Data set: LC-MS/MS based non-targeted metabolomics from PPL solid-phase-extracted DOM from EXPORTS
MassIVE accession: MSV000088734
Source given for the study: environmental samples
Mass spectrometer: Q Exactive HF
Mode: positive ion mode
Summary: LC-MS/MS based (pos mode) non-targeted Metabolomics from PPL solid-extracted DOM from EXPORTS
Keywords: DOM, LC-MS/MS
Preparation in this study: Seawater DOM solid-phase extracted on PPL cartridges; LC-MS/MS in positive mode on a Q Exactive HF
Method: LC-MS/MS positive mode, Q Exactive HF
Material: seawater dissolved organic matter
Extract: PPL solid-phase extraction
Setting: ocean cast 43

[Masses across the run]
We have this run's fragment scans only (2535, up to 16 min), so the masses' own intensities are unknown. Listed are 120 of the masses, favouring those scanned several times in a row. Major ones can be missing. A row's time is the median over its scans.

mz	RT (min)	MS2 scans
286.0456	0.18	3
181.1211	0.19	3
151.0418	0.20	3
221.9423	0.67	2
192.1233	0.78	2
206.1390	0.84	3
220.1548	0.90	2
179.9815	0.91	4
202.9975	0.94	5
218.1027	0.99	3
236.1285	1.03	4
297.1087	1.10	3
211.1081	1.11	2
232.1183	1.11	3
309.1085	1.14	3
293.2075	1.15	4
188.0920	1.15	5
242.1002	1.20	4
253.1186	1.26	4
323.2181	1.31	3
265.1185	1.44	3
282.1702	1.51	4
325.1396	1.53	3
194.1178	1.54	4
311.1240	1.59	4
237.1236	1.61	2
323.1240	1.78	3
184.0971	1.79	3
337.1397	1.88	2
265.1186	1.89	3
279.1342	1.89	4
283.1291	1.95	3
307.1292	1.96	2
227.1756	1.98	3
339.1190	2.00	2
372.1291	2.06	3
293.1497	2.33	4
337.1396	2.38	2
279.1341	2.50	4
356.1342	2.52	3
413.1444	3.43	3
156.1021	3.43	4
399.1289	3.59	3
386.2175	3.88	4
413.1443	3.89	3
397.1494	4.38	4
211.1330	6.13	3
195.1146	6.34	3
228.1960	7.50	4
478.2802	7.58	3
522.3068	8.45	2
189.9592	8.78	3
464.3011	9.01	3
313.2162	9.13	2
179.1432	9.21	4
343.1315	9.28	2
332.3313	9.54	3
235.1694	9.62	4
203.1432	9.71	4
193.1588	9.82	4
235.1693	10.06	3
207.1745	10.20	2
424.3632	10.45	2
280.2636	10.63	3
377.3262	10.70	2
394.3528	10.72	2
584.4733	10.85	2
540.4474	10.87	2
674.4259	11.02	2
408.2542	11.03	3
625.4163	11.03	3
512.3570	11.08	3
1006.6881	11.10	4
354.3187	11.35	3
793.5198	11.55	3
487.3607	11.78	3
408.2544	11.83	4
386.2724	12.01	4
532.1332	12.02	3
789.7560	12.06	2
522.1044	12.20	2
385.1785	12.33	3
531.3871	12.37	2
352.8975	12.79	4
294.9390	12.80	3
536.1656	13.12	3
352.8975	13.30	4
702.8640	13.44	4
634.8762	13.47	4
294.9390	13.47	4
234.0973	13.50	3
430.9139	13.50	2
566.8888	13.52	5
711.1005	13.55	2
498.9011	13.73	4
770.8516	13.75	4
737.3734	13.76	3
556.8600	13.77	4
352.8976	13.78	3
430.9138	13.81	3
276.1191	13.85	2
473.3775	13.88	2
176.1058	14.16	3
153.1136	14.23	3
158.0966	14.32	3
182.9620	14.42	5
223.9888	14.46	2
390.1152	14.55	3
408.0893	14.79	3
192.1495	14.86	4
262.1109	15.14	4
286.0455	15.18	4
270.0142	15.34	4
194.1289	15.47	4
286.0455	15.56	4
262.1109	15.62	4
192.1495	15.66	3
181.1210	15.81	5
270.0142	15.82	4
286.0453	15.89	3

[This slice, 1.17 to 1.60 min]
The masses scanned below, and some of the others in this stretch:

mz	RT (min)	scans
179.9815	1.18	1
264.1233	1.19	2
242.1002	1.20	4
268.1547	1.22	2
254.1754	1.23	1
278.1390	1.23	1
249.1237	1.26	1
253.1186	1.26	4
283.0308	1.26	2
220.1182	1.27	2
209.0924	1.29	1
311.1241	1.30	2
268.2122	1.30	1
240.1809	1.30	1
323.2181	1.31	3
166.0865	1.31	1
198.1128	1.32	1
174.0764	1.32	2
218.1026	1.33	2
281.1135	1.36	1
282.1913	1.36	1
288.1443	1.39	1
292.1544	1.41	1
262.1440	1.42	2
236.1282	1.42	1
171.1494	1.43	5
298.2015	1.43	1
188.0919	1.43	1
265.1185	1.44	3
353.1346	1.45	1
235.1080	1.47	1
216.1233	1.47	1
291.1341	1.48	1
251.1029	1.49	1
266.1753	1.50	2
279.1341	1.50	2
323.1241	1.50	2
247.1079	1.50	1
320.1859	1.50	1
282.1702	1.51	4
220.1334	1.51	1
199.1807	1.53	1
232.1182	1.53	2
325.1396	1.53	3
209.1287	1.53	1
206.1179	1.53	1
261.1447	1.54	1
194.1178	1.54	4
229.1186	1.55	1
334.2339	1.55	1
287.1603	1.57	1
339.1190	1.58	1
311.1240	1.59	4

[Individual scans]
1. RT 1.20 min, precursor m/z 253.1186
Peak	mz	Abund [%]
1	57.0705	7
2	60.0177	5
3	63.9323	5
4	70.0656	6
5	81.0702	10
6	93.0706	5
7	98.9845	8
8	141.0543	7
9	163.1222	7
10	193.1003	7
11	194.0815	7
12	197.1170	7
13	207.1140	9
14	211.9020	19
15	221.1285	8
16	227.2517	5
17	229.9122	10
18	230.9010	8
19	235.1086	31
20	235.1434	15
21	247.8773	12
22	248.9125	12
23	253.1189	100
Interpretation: Tentative composition C12H17N2O4+.

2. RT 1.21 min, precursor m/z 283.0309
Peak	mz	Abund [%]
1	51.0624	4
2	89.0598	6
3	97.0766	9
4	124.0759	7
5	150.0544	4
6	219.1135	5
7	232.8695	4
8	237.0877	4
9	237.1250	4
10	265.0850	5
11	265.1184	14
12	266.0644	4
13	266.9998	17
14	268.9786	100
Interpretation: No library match. Formula: undetermined. By mass alone: 89.0598 C4H9O2+.

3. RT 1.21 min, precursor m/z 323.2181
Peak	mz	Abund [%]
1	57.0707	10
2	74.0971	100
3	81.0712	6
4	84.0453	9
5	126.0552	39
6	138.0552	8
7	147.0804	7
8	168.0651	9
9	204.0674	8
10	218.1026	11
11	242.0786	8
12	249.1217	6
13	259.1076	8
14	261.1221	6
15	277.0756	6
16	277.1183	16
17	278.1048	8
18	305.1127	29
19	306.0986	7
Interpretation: Tentative composition C14H31N2O6+. This ion alone may not settle the call. Estimated probability 0.50.
Peak formulas, by exact mass:
  57.0707: C4H9+
  74.0971: C4H12N+
  84.0453: C4H6NO+
  126.0552: C6H8NO2+
  138.0552: C7H8NO2+
  147.0804: C10H11O+
  168.0651: C8H10NO3+

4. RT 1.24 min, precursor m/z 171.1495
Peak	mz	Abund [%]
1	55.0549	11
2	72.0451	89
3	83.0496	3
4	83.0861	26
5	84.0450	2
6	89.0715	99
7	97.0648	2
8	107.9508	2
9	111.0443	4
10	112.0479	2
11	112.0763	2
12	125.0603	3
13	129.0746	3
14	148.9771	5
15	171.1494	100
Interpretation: Ion C9H19N2O+, likely [M+H]+ of C9H18N2O; structure open. Estimated probability 0.89.
Candidates for C9H18N2O [M+H]+, with the chance of each:
  3-Cyclohexyl-1,1-dimethylurea, CN(C)C(=O)NC1CCCCC1 14%
  something else 86%
Peak formulas, by exact mass:
  55.0549: C4H7+
  72.0451: C3H6NO+
  83.0861: C6H11+
  89.0715: C3H9N2O+
  171.1494: C9H19N2O+ (precursor)

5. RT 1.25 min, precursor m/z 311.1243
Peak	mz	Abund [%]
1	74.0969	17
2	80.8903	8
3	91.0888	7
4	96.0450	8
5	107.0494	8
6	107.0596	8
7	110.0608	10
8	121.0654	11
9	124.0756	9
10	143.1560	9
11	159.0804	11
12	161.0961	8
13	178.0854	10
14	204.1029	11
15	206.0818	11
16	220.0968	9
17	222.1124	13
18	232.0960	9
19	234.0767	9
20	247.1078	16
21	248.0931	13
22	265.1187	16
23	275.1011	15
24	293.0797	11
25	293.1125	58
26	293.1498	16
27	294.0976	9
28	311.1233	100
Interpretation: Tentative composition C14H19N2O6+. Estimated probability 0.62.
Peak formulas, by exact mass:
  74.0969: C4H12N+
  96.0450: C5H6NO+
  107.0494: C7H7O+
  110.0608: C6H8NO+
  121.0654: C8H9O+
  124.0756: C7H10NO+
  159.0804: C11H11O+
  161.0961: C11H13O+
  204.1029: C12H14NO2+
  206.0818: C11H12NO3+
  220.0968: C12H14NO3+
  222.1124: C12H16NO3+
  234.0767: C12H12NO4+
  247.1078: C13H15N2O3+
  248.0931: C13H14NO4+
  265.1187: C13H17N2O4+
  294.0976: C14H16NO6+
  311.1233: C14H19N2O6+ (precursor)

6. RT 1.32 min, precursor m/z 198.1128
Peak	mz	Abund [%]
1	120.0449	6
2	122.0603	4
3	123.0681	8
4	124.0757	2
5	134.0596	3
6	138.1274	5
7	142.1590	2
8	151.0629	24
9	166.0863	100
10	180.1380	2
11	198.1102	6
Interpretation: Ion C10H16NO3+, likely [M+H]+ of C10H15NO3; structure open. Estimated probability 0.97.
Peak formulas, by exact mass:
  120.0449: C7H6NO+
  122.0603: C7H8NO+
  151.0629: C8H9NO2+•
  166.0863: C9H12NO2+

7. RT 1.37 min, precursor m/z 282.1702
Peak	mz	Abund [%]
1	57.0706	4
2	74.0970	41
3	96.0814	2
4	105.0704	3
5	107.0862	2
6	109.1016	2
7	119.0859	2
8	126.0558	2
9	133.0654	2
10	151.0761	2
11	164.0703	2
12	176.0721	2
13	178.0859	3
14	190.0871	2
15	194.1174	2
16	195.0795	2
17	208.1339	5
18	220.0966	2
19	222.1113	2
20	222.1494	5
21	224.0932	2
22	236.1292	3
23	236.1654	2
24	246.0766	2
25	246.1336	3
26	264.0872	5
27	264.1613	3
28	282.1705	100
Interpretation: Ion formula C15H24NO4+; adduct and structure open. Estimated probability 0.99.
Peak formulas, by exact mass:
  57.0706: C4H9+
  74.0970: C4H12N+
  96.0814: C6H10N+
  105.0704: C8H9+
  107.0862: C8H11+
  109.1016: C8H13+
  119.0859: C9H11+
  133.0654: C9H9O+
  151.0761: C9H11O2+
  164.0703: C9H10NO2+
  194.1174: C11H16NO2+
  208.1339: C12H18NO2+
  222.1494: C13H20NO2+
  224.0932: C11H14NO4+
  236.1292: C13H18NO3+
  236.1654: C14H22NO2+
  264.1613: C15H22NO3+
  282.1705: C15H24NO4+ (precursor)

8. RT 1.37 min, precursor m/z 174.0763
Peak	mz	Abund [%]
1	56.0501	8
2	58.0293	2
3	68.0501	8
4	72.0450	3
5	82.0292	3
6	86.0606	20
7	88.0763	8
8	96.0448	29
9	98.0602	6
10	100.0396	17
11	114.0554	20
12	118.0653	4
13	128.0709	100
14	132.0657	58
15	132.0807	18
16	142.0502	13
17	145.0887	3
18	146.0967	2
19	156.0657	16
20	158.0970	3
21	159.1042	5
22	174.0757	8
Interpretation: Ion C7H12NO4+, likely [M+H]+ of C7H11NO4; structure open. Estimated probability 0.98.
Peak formulas, by exact mass:
  56.0501: C3H6N+
  68.0501: C4H6N+
  86.0606: C4H8NO+
  88.0763: C4H10NO+
  96.0448: C5H6NO+
  98.0602: C5H8NO+
  100.0396: C4H6NO2+
  114.0554: C5H8NO2+
  128.0709: C6H10NO2+
  132.0657: C5H10NO3+
  142.0502: C6H8NO3+
  156.0657: C7H10NO3+
  174.0757: C7H12NO4+ (precursor)

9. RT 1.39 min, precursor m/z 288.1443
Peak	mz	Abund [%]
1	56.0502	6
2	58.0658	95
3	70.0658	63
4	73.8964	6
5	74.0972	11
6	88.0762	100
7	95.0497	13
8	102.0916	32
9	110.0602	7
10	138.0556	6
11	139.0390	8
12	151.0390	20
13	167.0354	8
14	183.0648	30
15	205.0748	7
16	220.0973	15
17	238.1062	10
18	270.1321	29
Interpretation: Ion formula C13H22NO6+; adduct and structure open. Estimated probability 0.93.
Peak formulas, by exact mass:
  56.0502: C3H6N+
  58.0658: C3H8N+
  70.0658: C4H8N+
  74.0972: C4H12N+
  88.0762: C4H10NO+
  95.0497: C6H7O+
  102.0916: C5H12NO+
  110.0602: C6H8NO+
  138.0556: C7H8NO2+
  139.0390: C7H7O3+
  151.0390: C8H7O3+
  220.0973: C12H14NO3+

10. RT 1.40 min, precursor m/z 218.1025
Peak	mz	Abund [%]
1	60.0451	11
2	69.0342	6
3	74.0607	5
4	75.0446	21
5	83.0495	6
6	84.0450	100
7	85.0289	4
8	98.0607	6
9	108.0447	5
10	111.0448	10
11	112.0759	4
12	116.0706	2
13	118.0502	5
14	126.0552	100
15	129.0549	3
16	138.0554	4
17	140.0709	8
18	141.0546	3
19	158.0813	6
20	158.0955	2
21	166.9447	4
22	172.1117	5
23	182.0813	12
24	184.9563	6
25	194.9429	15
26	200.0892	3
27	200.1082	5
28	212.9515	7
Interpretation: Ion formula C9H16NO5+; adduct and structure open. Estimated probability 0.99.
Candidates for C9H17NO6 [M+H-H2O]+, with the chance of each:
  COCC1OC(O)C(NC(C)=O)C(O)C1O 16%
  COC1C(CO)OC(O)C(NC(C)=O)C1O 5%
  COC1C(O)C(CO)OC(O)C1NC(C)=O 3%
  something else 76%
Peak formulas, by exact mass:
  60.0451: C2H6NO+
  69.0342: C4H5O+
  74.0607: C3H8NO+
  75.0446: C3H7O2+
  83.0495: C5H7O+
  84.0450: C4H6NO+
  98.0607: C5H8NO+
  108.0447: C6H6NO+
  111.0448: C6H7O2+
  118.0502: C4H8NO3+
  126.0552: C6H8NO2+
  138.0554: C7H8NO2+
  140.0709: C7H10NO2+
  158.0813: C7H12NO3+
  182.0813: C9H12NO3+

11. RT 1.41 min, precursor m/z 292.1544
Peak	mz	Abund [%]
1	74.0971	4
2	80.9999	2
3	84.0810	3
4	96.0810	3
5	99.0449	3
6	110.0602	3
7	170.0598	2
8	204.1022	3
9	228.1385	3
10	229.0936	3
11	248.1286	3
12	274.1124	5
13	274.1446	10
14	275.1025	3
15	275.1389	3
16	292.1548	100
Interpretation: Ion formula C16H22NO4+; adduct and structure open. Estimated probability 0.96.
Peak formulas, by exact mass:
  74.0971: C4H12N+
  84.0810: C5H10N+
  96.0810: C6H10N+
  99.0449: C5H7O2+
  110.0602: C6H8NO+
  204.1022: C12H14NO2+
  228.1385: C15H18NO+
  248.1286: C14H18NO3+
  274.1446: C16H20NO3+
  292.1548: C16H22NO4+ (precursor)

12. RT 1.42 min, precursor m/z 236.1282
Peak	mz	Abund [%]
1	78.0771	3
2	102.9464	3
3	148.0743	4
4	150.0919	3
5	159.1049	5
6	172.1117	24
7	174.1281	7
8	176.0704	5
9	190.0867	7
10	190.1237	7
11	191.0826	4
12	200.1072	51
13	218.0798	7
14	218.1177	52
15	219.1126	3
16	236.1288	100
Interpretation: Ion C13H18NO3+, likely [M+H]+ of C13H17NO3; structure open. Estimated probability 0.91.
Candidates for C13H17NO3 [M+H]+, with the chance of each:
  Virosine B, O=C1C=C2CC3C(O)CC2(O1)C1CCCCN31 8%
  O=C1C=C2CC(O)C3CC2(O1)C1CCCCN31 4%
  something else 88%
Peak formulas, by exact mass:
  150.0919: C9H12NO+
  174.1281: C12H16N+
  176.0704: C10H10NO2+
  190.0867: C11H12NO2+
  190.1237: C12H16NO+
  200.1072: C13H14NO+
  218.1177: C13H16NO2+
  236.1288: C13H18NO3+ (precursor)

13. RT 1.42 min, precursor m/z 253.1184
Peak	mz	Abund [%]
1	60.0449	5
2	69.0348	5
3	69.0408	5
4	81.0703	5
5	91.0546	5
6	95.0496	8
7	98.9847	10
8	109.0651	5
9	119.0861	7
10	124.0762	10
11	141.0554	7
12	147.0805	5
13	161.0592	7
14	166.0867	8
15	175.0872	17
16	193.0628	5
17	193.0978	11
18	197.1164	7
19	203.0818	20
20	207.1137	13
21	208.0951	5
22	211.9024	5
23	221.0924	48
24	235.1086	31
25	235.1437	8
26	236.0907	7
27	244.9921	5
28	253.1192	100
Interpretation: Ion C12H17N2O4+, likely [M+H]+ of C12H16N2O4; structure open. Estimated probability 0.78.
Peak formulas, by exact mass:
  60.0449: C2H6NO+
  81.0703: C6H9+
  91.0546: C7H7+
  95.0496: C6H7O+
  109.0651: C7H9O+
  119.0861: C9H11+
  124.0762: C7H10NO+
  141.0554: C7H9O3+
  147.0805: C10H11O+
  166.0867: C9H12NO2+
  175.0872: C10H11N2O+
  193.0978: C10H13N2O2+
  203.0818: C11H11N2O2+
  207.1137: C11H15N2O2+
  221.0924: C11H13N2O3+
  235.1086: C12H15N2O3+
  253.1192: C12H17N2O4+ (precursor)

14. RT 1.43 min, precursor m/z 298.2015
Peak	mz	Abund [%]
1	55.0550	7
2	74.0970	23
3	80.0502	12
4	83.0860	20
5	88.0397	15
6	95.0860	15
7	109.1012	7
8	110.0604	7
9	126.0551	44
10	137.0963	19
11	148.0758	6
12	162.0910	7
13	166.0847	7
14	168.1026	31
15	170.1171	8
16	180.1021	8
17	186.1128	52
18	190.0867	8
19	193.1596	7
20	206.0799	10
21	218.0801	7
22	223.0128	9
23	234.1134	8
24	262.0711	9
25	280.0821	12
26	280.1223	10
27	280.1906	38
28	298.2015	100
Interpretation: Ion formula C16H28NO4+; adduct and structure open. Estimated probability 1.00.
Peak formulas, by exact mass:
  55.0550: C4H7+
  74.0970: C4H12N+
  80.0502: C5H6N+
  83.0860: C6H11+
  88.0397: C3H6NO2+
  95.0860: C7H11+
  109.1012: C8H13+
  110.0604: C6H8NO+
  126.0551: C6H8NO2+
  137.0963: C9H13O+
  148.0758: C9H10NO+
  162.0910: C10H12NO+
  168.1026: C9H14NO2+
  180.1021: C10H14NO2+
  186.1128: C9H16NO3+
  193.1596: C13H21O+
  298.2015: C16H28NO4+ (precursor)

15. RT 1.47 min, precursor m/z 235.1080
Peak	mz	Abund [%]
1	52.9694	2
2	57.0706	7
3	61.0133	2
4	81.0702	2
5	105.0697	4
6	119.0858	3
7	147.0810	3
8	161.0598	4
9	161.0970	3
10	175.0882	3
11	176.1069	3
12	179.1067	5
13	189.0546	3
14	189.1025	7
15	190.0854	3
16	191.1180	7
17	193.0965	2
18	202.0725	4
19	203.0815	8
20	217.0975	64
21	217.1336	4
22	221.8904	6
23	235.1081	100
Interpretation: Ion formula C12H15N2O3+; adduct and structure open. Estimated probability 1.00.
Peak formulas, by exact mass:
  57.0706: C4H9+
  105.0697: C8H9+
  119.0858: C9H11+
  147.0810: C10H11O+
  161.0598: C10H9O2+
  161.0970: C11H13O+
  175.0882: C10H11N2O+
  176.1069: C11H14NO+
  179.1067: C11H15O2+
  189.0546: C11H9O3+
  189.1025: C11H13N2O+
  191.1180: C11H15N2O+
  203.0815: C11H11N2O2+
  217.0975: C12H13N2O2+
  235.1081: C12H15N2O3+ (precursor)

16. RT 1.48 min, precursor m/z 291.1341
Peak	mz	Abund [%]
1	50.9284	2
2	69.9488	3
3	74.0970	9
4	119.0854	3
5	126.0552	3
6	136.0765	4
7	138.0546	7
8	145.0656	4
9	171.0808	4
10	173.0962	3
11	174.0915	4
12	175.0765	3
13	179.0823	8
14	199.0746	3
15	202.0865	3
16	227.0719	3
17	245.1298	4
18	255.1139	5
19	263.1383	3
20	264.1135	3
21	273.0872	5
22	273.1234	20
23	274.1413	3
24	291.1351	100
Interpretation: Ion formula C15H19N2O4+; adduct and structure open. Estimated probability 0.98.
Candidates for C15H18N2O4 [M+H]+, with the chance of each:
  3-[7-(2,5-dioxopyrrol-3-yl)heptyl]pyrrole-2,5-dione, O=C1C=C(CCCCCCCC2=CC(=O)NC2=O)C(=O)N1 9%
  CC1=C2C(=O)N(C)C(=O)C2CC(C2CC(=O)N(C)C2=O)C1 5%
  Cn1c(CCCO)c(CO)c2c1C(=O)C=C(N1CC1)C2=O 5%
  CN1C(=O)N(C)C(=O)C2(CCC=C3C(=O)CCCC32)C1=O 4%
  something else 77%
Peak formulas, by exact mass:
  74.0970: C4H12N+
  119.0854: C9H11+
  126.0552: C6H8NO2+
  136.0765: C8H10NO+
  138.0546: C7H8NO2+
  145.0656: C10H9O+
  171.0808: C12H11O+
  173.0962: C12H13O+
  174.0915: C11H12NO+
  175.0765: C11H11O2+
  179.0823: C9H11N2O2+
  202.0865: C12H12NO2+
  227.0719: C14H11O3+
  245.1298: C14H17N2O2+
  255.1139: C15H15N2O2+
  273.1234: C15H17N2O3+
  291.1351: C15H19N2O4+ (precursor)

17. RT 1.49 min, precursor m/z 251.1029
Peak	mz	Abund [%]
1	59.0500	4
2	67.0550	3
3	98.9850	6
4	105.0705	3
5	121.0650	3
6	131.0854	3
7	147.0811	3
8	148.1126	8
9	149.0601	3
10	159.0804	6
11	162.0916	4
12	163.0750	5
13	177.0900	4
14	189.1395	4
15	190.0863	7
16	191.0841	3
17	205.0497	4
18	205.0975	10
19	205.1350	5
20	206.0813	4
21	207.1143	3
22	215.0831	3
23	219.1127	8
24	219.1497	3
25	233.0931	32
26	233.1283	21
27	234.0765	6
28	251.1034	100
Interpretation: Ion formula C12H15N2O4+; adduct and structure open. Estimated probability 0.98.
Peak formulas, by exact mass:
  59.0500: C3H7O+
  67.0550: C5H7+
  105.0705: C8H9+
  121.0650: C8H9O+
  131.0854: C10H11+
  147.0811: C10H11O+
  148.1126: C10H14N+
  149.0601: C9H9O2+
  159.0804: C11H11O+
  162.0916: C10H12NO+
  163.0750: C10H11O2+
  190.0863: C11H12NO2+
  205.0497: C11H9O4+
  205.0975: C11H13N2O2+
  206.0813: C11H12NO3+
  207.1143: C11H15N2O2+
  215.0831: C12H11N2O2+
  233.0931: C12H13N2O3+
  234.0765: C12H12NO4+
  251.1034: C12H15N2O4+ (precursor)

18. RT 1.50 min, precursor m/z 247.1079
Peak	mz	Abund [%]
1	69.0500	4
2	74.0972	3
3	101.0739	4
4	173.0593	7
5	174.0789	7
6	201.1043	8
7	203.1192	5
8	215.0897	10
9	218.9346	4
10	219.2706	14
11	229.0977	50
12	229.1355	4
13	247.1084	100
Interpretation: Ion formula C13H15N2O3+; adduct and structure open. This ion alone may not settle the call. Estimated probability 0.90.
Peak formulas, by exact mass:
  173.0593: C11H9O2+
  174.0789: C10H10N2O+•
  203.1192: C12H15N2O+
  229.0977: C13H13N2O2+
  247.1084: C13H15N2O3+ (precursor)

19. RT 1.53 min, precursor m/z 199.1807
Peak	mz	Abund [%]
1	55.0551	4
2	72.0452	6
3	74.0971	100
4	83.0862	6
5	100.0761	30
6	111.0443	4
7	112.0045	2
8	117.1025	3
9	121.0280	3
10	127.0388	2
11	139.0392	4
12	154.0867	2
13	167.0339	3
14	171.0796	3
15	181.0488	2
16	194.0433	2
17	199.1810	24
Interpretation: Ion C11H23N2O+, likely [M+H]+ of C11H22N2O; structure open. Estimated probability 0.93. Likely class: Organic carbonic acids and derivatives.
Candidates for C11H22N2O [M+H]+, with the chance of each:
  3-cyclohexyl-1,1-diethylurea, CCN(CC)C(=O)NC1CCCCC1 20%
  something else 80%
Peak formulas, by exact mass:
  72.0452: C3H6NO+
  74.0971: C4H12N+
  83.0862: C6H11+
  100.0761: C5H10NO+
  199.1810: C11H23N2O+ (precursor)

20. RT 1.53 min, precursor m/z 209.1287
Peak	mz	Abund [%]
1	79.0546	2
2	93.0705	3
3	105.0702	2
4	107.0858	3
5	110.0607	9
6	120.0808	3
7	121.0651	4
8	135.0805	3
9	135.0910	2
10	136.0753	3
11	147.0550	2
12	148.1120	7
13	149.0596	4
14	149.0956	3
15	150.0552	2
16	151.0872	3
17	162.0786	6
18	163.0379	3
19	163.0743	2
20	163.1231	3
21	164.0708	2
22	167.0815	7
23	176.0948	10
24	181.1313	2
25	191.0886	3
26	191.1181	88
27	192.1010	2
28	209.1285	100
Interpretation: Ion formula C11H17N2O2+; adduct and structure open. Estimated probability 0.99.
Peak formulas, by exact mass:
  110.0607: C6H8NO+
  121.0651: C8H9O+
  148.1120: C10H14N+
  149.0596: C9H9O2+
  167.0815: C8H11N2O2+
  176.0948: C10H12N2O+•
  191.1181: C11H15N2O+
  209.1285: C11H17N2O2+ (precursor)

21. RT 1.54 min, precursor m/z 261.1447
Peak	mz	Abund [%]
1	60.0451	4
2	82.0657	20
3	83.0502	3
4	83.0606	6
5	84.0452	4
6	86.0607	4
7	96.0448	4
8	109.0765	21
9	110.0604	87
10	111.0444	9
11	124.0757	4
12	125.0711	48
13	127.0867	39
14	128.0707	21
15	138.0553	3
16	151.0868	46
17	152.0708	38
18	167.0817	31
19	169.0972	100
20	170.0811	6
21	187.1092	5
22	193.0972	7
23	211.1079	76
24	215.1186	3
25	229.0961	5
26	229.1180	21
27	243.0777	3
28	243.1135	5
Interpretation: Ion C11H21N2O5+, likely [M+H]+ of C11H20N2O5; structure open. Estimated probability 0.99. Likely class: Organooxygen compounds.
Peak formulas, by exact mass:
  82.0657: C5H8N+
  83.0606: C4H7N2+
  84.0452: C4H6NO+
  86.0607: C4H8NO+
  109.0765: C6H9N2+
  110.0604: C6H8NO+
  111.0444: C6H7O2+
  124.0757: C7H10NO+
  125.0711: C6H9N2O+
  127.0867: C6H11N2O+
  128.0707: C6H10NO2+
  151.0868: C8H11N2O+
  152.0708: C8H10NO2+
  167.0817: C8H11N2O2+
  169.0972: C8H13N2O2+
  170.0811: C8H12NO3+
  187.1092: C8H15N2O3+
  193.0972: C10H13N2O2+
  211.1079: C10H15N2O3+

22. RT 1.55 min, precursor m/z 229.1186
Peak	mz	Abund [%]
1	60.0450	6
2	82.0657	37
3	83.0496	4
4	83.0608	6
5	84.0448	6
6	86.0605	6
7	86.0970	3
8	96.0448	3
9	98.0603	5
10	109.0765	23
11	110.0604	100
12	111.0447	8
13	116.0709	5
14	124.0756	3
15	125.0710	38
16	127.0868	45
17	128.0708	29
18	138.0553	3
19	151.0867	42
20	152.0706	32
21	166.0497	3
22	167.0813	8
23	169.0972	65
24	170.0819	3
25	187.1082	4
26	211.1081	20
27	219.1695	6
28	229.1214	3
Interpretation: Ion formula C10H17N2O4+; adduct and structure open. Estimated probability 1.00.
Peak formulas, by exact mass:
  60.0450: C2H6NO+
  82.0657: C5H8N+
  83.0496: C5H7O+
  83.0608: C4H7N2+
  84.0448: C4H6NO+
  86.0605: C4H8NO+
  98.0603: C5H8NO+
  109.0765: C6H9N2+
  110.0604: C6H8NO+
  111.0447: C6H7O2+
  116.0709: C5H10NO2+
  125.0710: C6H9N2O+
  127.0868: C6H11N2O+
  128.0708: C6H10NO2+
  151.0867: C8H11N2O+
  152.0706: C8H10NO2+
  167.0813: C8H11N2O2+
  169.0972: C8H13N2O2+
  187.1082: C8H15N2O3+
  211.1081: C10H15N2O3+
  229.1214: C10H17N2O4+ (precursor)

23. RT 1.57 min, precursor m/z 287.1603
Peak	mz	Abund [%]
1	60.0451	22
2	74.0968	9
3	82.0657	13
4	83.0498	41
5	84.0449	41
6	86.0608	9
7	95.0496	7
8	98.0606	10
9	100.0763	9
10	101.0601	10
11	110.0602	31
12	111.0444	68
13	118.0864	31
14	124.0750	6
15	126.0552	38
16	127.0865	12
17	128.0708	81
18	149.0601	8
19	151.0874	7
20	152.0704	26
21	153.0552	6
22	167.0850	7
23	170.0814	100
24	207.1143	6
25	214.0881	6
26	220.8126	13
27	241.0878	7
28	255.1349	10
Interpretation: Ion formula C13H23N2O5+; adduct and structure open. Estimated probability 0.98.
Peak formulas, by exact mass:
  60.0451: C2H6NO+
  74.0968: C4H12N+
  82.0657: C5H8N+
  83.0498: C5H7O+
  84.0449: C4H6NO+
  86.0608: C4H8NO+
  95.0496: C6H7O+
  98.0606: C5H8NO+
  100.0763: C5H10NO+
  101.0601: C5H9O2+
  110.0602: C6H8NO+
  111.0444: C6H7O2+
  118.0864: C5H12NO2+
  126.0552: C6H8NO2+
  127.0865: C6H11N2O+
  128.0708: C6H10NO2+
  149.0601: C9H9O2+
  151.0874: C8H11N2O+
  152.0704: C8H10NO2+
  153.0552: C8H9O3+
  170.0814: C8H12NO3+
  207.1143: C11H15N2O2+
  255.1349: C12H19N2O4+

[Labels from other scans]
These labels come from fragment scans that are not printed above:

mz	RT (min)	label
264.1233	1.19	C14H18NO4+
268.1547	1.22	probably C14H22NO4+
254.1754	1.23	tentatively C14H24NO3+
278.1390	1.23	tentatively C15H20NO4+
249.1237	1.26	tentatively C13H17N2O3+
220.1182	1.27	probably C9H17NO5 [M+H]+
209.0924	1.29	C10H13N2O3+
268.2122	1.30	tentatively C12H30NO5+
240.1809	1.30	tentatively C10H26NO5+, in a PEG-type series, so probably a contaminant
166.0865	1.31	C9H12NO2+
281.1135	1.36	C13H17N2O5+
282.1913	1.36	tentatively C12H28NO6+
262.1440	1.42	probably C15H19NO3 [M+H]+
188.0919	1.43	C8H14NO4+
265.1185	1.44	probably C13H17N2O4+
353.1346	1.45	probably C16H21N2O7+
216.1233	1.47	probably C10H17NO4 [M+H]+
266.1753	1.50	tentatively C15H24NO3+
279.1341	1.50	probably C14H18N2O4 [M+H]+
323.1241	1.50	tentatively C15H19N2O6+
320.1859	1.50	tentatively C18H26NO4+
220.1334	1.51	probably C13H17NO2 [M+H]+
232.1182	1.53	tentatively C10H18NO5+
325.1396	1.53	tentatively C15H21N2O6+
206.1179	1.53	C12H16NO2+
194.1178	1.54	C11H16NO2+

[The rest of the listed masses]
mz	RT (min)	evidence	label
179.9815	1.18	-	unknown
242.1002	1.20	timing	probably [M+Na]+ of the molecule that gives 220.1182 (C9H17NO5)
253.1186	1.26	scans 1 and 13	probably C12H16N2O4 [M+H]+
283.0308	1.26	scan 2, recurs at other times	unknown (perhaps background, or a peak's tail)
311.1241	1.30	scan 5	tentatively C14H19N2O6+
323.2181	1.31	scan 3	tentatively C14H31N2O6+
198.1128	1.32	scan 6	probably C10H15NO3 [M+H]+
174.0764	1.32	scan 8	probably C7H11NO4 [M+H]+
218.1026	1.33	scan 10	C9H16NO5+
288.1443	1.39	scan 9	C13H22NO6+
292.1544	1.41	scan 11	C16H22NO4+
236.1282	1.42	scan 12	probably C13H17NO3 [M+H]+
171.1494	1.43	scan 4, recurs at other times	probably C9H18N2O [M+H]+ (perhaps background, or a peak's tail)
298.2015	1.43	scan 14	C16H28NO4+
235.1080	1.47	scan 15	C12H15N2O3+
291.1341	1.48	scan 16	C15H19N2O4+
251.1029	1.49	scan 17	C12H15N2O4+
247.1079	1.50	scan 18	probably C13H15N2O3+
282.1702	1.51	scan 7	C15H24NO4+
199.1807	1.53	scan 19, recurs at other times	probably C11H22N2O [M+H]+ (perhaps background, or a peak's tail)
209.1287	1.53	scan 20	C11H17N2O2+
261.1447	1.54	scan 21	probably C11H20N2O5 [M+H]+
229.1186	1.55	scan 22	C10H17N2O4+
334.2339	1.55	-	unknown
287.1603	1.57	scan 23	C13H23N2O5+
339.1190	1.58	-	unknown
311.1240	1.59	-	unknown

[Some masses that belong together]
- At 1.27 min, 2 masses probably come from one molecule, C9H17NO5: 220.1182 [M+H]+ and 242.1002 [M+Na]+.